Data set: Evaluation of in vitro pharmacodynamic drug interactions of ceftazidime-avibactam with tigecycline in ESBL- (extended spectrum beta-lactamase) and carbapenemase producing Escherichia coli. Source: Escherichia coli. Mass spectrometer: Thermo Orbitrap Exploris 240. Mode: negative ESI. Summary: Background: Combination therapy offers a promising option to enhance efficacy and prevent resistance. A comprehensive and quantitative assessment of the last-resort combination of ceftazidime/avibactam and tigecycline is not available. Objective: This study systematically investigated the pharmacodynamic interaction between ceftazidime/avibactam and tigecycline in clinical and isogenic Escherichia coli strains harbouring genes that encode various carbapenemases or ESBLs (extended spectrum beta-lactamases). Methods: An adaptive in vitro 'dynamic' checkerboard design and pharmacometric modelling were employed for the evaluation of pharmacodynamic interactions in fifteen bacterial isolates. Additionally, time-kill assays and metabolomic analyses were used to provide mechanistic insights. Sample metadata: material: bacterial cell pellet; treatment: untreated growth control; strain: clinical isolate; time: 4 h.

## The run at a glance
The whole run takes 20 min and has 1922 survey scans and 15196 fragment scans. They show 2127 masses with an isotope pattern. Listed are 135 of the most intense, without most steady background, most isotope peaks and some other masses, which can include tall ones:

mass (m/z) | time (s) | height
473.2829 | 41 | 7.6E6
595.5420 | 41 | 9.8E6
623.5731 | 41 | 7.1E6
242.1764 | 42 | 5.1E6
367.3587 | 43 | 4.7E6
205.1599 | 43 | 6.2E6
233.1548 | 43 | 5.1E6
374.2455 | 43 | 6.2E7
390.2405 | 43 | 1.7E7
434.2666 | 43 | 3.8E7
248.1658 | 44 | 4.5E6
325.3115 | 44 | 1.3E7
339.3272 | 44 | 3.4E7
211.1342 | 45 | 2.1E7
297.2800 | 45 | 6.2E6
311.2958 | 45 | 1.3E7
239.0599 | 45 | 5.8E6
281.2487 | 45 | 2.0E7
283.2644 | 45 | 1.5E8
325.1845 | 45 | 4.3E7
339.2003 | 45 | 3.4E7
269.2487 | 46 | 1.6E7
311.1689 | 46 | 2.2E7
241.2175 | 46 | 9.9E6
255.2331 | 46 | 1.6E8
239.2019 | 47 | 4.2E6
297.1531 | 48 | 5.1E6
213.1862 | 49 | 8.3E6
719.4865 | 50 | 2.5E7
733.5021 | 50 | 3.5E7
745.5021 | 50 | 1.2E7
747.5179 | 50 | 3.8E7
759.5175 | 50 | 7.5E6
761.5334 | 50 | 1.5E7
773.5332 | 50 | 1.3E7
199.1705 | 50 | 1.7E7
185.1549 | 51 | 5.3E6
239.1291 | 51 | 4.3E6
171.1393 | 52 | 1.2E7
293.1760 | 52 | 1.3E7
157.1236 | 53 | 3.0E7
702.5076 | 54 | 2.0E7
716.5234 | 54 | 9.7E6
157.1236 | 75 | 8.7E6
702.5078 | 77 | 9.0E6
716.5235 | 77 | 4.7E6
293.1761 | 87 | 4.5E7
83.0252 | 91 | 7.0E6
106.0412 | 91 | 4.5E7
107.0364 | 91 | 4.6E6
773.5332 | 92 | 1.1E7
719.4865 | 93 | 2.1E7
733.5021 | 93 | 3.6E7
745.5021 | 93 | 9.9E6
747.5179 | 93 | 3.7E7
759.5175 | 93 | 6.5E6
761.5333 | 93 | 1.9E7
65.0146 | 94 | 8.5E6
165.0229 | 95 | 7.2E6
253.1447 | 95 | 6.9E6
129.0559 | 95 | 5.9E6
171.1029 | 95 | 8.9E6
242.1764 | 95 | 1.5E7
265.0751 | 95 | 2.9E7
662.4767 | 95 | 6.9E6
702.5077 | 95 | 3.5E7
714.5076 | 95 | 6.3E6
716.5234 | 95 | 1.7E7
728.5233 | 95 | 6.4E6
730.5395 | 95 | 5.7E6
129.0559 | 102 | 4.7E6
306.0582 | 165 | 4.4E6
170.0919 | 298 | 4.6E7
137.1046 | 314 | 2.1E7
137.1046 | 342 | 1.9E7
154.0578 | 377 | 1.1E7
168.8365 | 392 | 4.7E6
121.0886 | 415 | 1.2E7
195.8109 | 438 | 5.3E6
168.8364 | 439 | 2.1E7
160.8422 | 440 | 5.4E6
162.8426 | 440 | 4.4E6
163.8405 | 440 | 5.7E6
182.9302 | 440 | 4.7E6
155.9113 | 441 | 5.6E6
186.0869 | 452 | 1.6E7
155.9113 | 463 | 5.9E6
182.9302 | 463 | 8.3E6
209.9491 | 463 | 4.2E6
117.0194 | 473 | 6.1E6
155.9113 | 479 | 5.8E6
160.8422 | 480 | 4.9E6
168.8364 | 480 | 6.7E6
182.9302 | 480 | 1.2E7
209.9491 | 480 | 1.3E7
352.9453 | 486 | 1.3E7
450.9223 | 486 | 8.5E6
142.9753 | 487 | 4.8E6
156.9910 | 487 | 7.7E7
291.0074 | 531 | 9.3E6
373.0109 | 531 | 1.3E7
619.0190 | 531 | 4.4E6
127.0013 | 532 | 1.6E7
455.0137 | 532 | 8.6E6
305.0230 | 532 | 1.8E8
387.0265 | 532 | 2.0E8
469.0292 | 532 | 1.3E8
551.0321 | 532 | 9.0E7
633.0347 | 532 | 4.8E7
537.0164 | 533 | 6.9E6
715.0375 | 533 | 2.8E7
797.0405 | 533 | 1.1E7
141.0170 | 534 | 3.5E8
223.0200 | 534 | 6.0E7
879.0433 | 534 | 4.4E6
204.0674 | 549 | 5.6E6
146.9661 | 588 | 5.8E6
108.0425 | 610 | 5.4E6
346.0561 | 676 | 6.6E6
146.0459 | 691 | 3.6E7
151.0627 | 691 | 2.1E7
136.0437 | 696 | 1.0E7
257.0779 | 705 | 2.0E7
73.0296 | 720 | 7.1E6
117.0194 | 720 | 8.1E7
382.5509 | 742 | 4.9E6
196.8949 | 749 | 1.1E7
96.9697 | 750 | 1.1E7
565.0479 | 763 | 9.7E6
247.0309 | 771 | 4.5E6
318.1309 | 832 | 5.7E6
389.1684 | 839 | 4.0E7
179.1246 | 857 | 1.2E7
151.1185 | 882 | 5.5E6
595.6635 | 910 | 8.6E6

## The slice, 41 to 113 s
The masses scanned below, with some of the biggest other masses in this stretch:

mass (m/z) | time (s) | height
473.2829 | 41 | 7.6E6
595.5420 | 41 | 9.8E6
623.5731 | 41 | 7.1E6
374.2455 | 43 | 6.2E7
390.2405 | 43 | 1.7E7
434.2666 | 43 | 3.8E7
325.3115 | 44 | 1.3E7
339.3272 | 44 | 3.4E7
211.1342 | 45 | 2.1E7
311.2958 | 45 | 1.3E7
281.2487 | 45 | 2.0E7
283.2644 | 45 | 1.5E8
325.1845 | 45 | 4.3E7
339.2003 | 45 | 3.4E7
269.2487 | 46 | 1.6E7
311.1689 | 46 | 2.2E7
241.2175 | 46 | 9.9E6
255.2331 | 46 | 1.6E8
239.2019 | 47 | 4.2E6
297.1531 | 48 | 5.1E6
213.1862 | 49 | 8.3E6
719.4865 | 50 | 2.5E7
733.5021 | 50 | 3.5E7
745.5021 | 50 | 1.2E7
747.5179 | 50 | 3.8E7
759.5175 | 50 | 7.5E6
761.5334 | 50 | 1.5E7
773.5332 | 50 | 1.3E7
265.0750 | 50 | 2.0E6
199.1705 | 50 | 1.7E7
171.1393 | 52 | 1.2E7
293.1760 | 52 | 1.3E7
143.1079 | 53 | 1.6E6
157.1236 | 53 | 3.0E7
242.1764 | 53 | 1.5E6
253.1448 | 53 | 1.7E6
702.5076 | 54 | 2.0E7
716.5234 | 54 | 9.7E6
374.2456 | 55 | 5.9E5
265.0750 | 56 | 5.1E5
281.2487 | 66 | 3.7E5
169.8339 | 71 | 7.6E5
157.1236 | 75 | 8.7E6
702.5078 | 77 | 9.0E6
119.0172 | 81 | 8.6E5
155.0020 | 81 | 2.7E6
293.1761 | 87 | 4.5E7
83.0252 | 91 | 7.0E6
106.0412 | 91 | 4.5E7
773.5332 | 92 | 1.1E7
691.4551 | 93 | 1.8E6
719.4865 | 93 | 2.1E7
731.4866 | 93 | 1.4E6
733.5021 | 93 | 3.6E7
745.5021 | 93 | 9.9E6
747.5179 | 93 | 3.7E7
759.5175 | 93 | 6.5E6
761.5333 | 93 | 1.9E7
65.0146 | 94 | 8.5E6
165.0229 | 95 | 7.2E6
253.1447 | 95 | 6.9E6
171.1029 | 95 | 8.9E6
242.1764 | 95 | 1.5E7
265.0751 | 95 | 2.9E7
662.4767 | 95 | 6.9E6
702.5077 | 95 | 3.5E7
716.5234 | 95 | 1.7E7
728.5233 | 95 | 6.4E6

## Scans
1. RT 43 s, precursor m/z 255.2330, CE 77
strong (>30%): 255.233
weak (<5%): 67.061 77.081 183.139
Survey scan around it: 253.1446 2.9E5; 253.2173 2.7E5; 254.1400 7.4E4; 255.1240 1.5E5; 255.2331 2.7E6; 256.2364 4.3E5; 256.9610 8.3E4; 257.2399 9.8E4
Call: Composition C16H31O2-; not identified further. Possibly formed in the source.

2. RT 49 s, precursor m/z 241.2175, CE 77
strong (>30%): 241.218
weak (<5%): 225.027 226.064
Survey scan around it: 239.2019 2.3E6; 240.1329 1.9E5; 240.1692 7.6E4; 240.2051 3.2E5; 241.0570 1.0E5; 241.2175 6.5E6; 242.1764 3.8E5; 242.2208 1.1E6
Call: Best ion formula, uncertain: C15H29O2-. This scan alone may not settle the call.

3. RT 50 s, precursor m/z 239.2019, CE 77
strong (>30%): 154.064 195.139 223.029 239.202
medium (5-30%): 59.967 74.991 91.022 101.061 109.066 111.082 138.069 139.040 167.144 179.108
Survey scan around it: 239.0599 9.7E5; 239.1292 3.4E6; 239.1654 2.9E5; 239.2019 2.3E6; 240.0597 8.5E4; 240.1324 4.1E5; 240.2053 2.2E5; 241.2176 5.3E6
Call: Composition C15H27O2-; not identified further. The spectrum may be mixed.

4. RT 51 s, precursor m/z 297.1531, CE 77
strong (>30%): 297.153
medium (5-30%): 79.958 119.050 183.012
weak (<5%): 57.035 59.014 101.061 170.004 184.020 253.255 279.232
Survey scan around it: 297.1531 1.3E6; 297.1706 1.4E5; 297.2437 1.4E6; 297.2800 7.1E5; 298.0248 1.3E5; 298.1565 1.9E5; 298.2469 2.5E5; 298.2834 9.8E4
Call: [M-H]- of C16H26O3S; a weak lead is 4-decan-3-ylbenzenesulfonic acid, CCCCCCCC(CC)c1ccc(S(=O)(=O)O)cc1 or something close to it. Class: Benzene and substituted derivatives. The spectrum may be mixed.
Chance of each structure for C16H26O3S [M-H]-: 26% 4-decan-3-ylbenzenesulfonic acid, CCCCCCCC(CC)c1ccc(S(=O)(=O)O)cc1; 13% 4-decan-5-ylbenzenesulfonic acid, CCCCCC(CCCC)c1ccc(S(=O)(=O)O)cc1; 10% C10-LAS, CCCCCCC(CCC)c1ccc(S(=O)(=O)O)cc1; 9% 4-decan-2-ylbenzenesulfonic acid, CCCCCCCCC(C)c1ccc(S(=O)(=O)O)cc1; 42% something else

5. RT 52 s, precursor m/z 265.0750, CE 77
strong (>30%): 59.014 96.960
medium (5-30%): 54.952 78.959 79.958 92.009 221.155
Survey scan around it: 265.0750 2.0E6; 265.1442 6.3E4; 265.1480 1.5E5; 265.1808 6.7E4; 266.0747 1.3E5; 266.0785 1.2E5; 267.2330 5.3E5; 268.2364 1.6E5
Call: Best ion formula, uncertain: C10H17O6S-.

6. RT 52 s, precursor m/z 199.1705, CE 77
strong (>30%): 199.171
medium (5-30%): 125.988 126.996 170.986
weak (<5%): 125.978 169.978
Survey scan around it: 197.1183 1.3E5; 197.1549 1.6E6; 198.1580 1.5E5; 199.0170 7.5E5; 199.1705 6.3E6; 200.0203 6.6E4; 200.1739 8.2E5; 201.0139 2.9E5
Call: Composition C12H23O2-; not identified further.

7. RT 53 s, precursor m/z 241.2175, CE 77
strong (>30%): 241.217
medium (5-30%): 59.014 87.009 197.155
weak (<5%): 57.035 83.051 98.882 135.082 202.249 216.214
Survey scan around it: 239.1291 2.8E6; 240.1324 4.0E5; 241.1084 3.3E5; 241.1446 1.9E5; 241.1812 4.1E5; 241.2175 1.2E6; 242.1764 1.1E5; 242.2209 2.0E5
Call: Composition C15H29O2-; not identified further. Possibly formed in the source.

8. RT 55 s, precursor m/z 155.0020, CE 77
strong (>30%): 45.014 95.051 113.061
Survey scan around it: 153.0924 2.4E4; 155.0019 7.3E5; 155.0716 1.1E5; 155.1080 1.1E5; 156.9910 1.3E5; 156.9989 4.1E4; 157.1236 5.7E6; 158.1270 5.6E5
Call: Best ion formula, uncertain: C3H7O5S-. This scan alone may not settle the call. Some main peaks are unassigned, so the spectrum may be mixed.

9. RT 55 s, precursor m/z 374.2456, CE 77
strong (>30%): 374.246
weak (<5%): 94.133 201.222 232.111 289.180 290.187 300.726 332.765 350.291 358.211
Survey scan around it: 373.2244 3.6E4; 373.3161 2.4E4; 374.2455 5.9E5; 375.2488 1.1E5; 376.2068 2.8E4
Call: Best ion formula, uncertain: C21H32N3O3-.

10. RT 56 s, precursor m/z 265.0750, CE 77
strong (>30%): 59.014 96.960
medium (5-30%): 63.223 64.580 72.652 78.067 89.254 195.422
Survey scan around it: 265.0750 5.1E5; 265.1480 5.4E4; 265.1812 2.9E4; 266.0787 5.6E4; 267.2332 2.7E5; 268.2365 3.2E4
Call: Best ion formula, uncertain: C10H17O6S-. This scan alone may not settle the call.

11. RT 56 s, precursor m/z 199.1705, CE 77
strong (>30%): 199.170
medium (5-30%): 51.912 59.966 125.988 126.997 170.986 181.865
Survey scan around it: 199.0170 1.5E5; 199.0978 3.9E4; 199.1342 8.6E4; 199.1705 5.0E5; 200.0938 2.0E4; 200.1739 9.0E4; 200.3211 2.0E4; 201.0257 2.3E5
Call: Composition C12H23O2-; not identified further.

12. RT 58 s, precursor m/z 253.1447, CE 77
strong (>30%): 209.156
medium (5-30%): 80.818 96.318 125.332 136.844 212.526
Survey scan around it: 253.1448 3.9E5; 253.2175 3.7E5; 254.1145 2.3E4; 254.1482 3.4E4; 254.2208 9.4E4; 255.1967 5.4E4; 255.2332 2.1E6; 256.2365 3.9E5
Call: Losses from the precursor: CO2 to 209.156. Ion C14H21O4-, likely [M-H]- of C14H22O4; structure open. This scan alone may not settle the call.
Chance of each structure for C14H22O4 [M-H]-: 32% C=C1C(=O)OC(CCCCCCCC)C1C(=O)O; 3% 4-methyl-2-octyl-5-oxo-2H-furan-3-carboxylic acid, CCCCCCCCC1OC(=O)C(C)=C1C(=O)O; 65% something else

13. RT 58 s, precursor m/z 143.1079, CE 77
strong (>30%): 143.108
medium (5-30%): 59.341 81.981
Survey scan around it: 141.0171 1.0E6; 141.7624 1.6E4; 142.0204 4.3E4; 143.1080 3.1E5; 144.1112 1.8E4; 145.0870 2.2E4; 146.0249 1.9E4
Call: Composition C8H15O2-; not identified further. This scan alone may not settle the call.

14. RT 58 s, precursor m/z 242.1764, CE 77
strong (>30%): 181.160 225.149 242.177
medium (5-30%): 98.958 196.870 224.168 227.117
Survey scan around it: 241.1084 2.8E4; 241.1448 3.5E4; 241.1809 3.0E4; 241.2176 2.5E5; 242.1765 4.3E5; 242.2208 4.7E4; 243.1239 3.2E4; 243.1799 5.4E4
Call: Losses from the precursor: NH3 to 225.149. Composition C13H24NO3-; not identified further. This scan alone may not settle the call.
Chance of each structure for C13H25NO3 [M-H]-: 8% 2-amino-4-oxotridecanoic acid, CCCCCCCCCC(=O)CC(N)C(=O)O; 3% 13-amino-13-oxotridecanoic acid, NC(=O)CCCCCCCCCCCC(=O)O (in silico); 3% 2-amino-8-oxotridecanoic acid, CCCCCC(=O)CCCCCC(N)C(=O)O; 86% something else

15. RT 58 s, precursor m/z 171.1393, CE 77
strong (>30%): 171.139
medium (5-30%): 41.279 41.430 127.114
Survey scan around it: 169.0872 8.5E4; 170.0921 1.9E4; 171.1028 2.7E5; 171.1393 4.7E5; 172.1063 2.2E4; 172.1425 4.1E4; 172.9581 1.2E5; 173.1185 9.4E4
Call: Composition C10H19O2-; not identified further. This scan alone may not settle the call.

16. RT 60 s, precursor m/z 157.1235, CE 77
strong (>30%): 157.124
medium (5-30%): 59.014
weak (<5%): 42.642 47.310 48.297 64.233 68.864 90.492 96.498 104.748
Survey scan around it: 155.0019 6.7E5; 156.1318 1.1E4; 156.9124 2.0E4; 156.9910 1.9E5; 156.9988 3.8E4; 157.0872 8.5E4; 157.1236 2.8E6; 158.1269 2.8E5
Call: Composition C9H17O2-; not identified further. This scan alone may not settle the call.

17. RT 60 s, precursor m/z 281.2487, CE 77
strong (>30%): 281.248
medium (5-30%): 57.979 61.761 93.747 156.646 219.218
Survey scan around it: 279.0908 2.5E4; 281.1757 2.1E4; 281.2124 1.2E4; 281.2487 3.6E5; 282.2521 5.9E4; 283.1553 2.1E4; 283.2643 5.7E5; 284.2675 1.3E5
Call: Composition C18H33O2-; not identified further. This scan alone may not settle the call.

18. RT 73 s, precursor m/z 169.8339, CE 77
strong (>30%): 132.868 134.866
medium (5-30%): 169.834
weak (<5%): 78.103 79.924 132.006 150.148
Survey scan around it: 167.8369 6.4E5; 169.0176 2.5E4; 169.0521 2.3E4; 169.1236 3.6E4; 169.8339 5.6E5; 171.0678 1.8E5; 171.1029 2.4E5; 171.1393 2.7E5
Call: Likely inorganic or metal-containing ion. This scan alone may not settle the call.

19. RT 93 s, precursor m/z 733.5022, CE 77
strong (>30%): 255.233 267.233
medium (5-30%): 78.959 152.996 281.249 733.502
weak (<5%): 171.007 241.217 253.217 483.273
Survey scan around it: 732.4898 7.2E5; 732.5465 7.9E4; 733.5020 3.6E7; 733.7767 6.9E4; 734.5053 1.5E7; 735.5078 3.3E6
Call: Lipid: PG 16:0_17:1 (C39H75O10P, [M-H]-).

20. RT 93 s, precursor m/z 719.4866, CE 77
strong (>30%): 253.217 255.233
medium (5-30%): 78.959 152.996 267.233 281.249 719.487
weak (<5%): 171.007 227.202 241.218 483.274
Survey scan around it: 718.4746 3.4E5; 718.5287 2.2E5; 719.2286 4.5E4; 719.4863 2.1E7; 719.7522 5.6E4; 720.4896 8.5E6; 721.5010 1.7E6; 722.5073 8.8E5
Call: Lipid: PG 16:0_16:1 (C38H73O10P, [M-H]-). Double-bond positions are not determined.

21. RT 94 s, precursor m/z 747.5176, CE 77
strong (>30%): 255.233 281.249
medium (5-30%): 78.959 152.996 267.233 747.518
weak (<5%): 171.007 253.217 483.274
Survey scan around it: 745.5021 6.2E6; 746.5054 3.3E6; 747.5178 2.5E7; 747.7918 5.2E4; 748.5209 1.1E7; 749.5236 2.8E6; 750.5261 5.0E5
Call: phosphatidylglycerol (or its isomer BMP); PG 16:0_18:1; C40H77O10P; [M-H]-.

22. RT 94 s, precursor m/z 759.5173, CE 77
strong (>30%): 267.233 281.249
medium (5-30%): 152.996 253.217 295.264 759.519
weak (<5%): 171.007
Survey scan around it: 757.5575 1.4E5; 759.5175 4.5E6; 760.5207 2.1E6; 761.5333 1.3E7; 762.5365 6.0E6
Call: PG 17:1_18:1, C41H77O10P, [M-H]-; phosphatidylglycerol (or its isomer BMP) by its class-specific fragments. Chain lengths come from the fragments; sn-positions and double-bond positions are open.

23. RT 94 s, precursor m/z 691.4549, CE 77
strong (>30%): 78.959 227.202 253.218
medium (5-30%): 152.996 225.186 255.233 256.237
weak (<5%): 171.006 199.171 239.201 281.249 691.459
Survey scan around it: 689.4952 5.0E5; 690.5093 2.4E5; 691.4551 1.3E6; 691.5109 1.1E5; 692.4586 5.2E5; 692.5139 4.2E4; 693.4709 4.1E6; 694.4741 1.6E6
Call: Level 3: PG 30:1 | C36H69O10P | [M-H]-.

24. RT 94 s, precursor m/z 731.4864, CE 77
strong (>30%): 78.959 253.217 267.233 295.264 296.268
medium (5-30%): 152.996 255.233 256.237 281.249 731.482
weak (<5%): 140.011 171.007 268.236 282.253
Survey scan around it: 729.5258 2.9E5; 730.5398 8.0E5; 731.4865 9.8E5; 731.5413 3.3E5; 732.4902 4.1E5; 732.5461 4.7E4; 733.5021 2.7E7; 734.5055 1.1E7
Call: phosphatidylglycerol (or its isomer BMP); PG 16:1_17:1; C39H73O10P; [M-H]-.

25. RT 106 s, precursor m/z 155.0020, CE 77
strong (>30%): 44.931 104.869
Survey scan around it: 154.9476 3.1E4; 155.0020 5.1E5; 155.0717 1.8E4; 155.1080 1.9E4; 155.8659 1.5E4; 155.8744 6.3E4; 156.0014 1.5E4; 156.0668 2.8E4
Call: Best ion formula, uncertain: C3H7O5S-. This scan alone may not settle the call.

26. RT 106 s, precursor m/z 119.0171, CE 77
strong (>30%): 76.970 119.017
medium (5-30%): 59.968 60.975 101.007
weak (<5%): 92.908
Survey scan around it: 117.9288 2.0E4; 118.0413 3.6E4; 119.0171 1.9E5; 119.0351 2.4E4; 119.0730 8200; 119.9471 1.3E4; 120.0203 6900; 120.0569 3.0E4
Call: Losses from the precursor: H2O to 101.007, C3H6 to 76.970. Best ion formula, uncertain: C4H7O2S-. Class: Sulfonyls.

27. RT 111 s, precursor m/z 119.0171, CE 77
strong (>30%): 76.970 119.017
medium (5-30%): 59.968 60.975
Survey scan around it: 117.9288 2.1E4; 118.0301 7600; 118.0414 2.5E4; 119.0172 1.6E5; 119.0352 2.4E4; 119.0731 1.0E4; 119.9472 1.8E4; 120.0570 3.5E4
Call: Losses from the precursor: C3H6 to 76.970. Best ion formula, uncertain: C4H7O2S-. Class: Sulfonyls.

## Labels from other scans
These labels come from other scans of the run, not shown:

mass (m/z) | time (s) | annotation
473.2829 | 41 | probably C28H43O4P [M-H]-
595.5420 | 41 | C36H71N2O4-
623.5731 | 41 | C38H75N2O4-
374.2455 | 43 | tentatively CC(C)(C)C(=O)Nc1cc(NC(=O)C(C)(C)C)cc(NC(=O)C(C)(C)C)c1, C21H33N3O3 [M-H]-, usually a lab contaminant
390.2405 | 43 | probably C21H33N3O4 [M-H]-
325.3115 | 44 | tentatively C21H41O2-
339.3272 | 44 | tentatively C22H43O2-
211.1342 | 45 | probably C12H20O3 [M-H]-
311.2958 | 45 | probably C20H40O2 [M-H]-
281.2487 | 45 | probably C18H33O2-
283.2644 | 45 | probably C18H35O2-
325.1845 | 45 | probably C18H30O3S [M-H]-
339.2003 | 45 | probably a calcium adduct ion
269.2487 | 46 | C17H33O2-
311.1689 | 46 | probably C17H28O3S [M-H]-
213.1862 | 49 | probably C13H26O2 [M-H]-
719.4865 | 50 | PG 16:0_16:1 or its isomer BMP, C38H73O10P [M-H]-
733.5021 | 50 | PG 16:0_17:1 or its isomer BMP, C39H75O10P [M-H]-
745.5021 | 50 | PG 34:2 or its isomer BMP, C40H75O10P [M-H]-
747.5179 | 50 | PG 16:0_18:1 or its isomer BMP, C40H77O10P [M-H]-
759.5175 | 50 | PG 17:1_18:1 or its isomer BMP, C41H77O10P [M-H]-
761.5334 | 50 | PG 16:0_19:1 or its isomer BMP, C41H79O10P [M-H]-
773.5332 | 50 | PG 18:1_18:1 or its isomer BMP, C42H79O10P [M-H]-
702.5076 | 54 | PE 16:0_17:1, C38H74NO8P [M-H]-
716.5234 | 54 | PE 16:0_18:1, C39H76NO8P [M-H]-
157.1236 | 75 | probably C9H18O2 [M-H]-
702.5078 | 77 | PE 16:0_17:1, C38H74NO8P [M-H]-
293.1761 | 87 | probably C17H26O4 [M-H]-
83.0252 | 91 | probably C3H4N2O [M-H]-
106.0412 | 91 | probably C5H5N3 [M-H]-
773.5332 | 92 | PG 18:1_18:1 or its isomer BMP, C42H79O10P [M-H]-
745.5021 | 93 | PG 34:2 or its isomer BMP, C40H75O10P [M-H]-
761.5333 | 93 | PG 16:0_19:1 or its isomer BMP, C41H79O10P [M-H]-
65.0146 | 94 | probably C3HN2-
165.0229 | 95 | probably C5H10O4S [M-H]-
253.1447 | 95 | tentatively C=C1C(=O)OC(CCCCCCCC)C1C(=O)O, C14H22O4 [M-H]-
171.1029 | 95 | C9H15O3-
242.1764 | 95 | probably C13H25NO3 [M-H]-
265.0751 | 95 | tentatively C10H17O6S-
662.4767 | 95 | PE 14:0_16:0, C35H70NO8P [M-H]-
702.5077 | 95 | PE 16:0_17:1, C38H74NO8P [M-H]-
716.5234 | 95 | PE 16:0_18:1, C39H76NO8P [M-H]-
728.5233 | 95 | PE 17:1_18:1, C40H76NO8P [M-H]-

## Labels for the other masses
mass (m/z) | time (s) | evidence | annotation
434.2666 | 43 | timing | probably [M+CH3COO]- of the molecule that gives 374.2455 (C21H33N3O3), usually a lab contaminant
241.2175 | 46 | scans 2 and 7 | tentatively C15H29O2-
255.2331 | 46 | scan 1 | probably C16H31O2-
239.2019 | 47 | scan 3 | probably C15H27O2- (the spectrum may be mixed)
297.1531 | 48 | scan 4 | tentatively 4-decan-3-ylbenzenesulfonic acid or an isomer, C16H26O3S [M-H]- (the spectrum may be mixed), usually a lab contaminant
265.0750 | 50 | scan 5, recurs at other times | tentatively C10H17O6S- (perhaps background, or a peak's tail)
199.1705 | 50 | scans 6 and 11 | probably C12H23O2-
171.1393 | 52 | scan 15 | probably C10H19O2-
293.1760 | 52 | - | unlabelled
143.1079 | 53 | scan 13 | probably C8H15O2-
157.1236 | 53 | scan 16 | probably C9H17O2-
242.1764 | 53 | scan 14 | probably C13H24NO3-
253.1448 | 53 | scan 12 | probably C14H22O4 [M-H]-
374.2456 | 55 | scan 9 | tentatively C21H32N3O3-
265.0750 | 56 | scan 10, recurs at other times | tentatively C10H17O6S- (perhaps background, or a peak's tail)
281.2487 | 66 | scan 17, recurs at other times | probably C18H33O2- (perhaps background, or a peak's tail)
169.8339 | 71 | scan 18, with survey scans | probably an isotope peak of 167.8369
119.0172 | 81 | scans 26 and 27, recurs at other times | tentatively C4H7O2S- (perhaps background, or a peak's tail)
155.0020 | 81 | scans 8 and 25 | tentatively C3H7O5S- (the spectrum may be mixed)
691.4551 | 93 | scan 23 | PG 30:1 or its isomer BMP, C36H69O10P [M-H]-
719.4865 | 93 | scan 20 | PG 16:0_16:1 or its isomer BMP, C38H73O10P [M-H]-
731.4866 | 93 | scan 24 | PG 16:1_17:1 or its isomer BMP, C39H73O10P [M-H]-
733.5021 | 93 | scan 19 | PG 16:0_17:1 or its isomer BMP, C39H75O10P [M-H]-
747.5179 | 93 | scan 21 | PG 16:0_18:1 or its isomer BMP, C40H77O10P [M-H]-
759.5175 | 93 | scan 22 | PG 17:1_18:1 or its isomer BMP, C41H77O10P [M-H]-

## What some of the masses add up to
- At 43 s, 2 masses probably come from one molecule, tentatively CC(C)(C)C(=O)Nc1cc(NC(=O)C(C)(C)C)cc(NC(=O)C(C)(C)C)c1 (C21H33N3O3), usually a lab contaminant: 374.2455 [M-H]- and 434.2666 [M+CH3COO]-.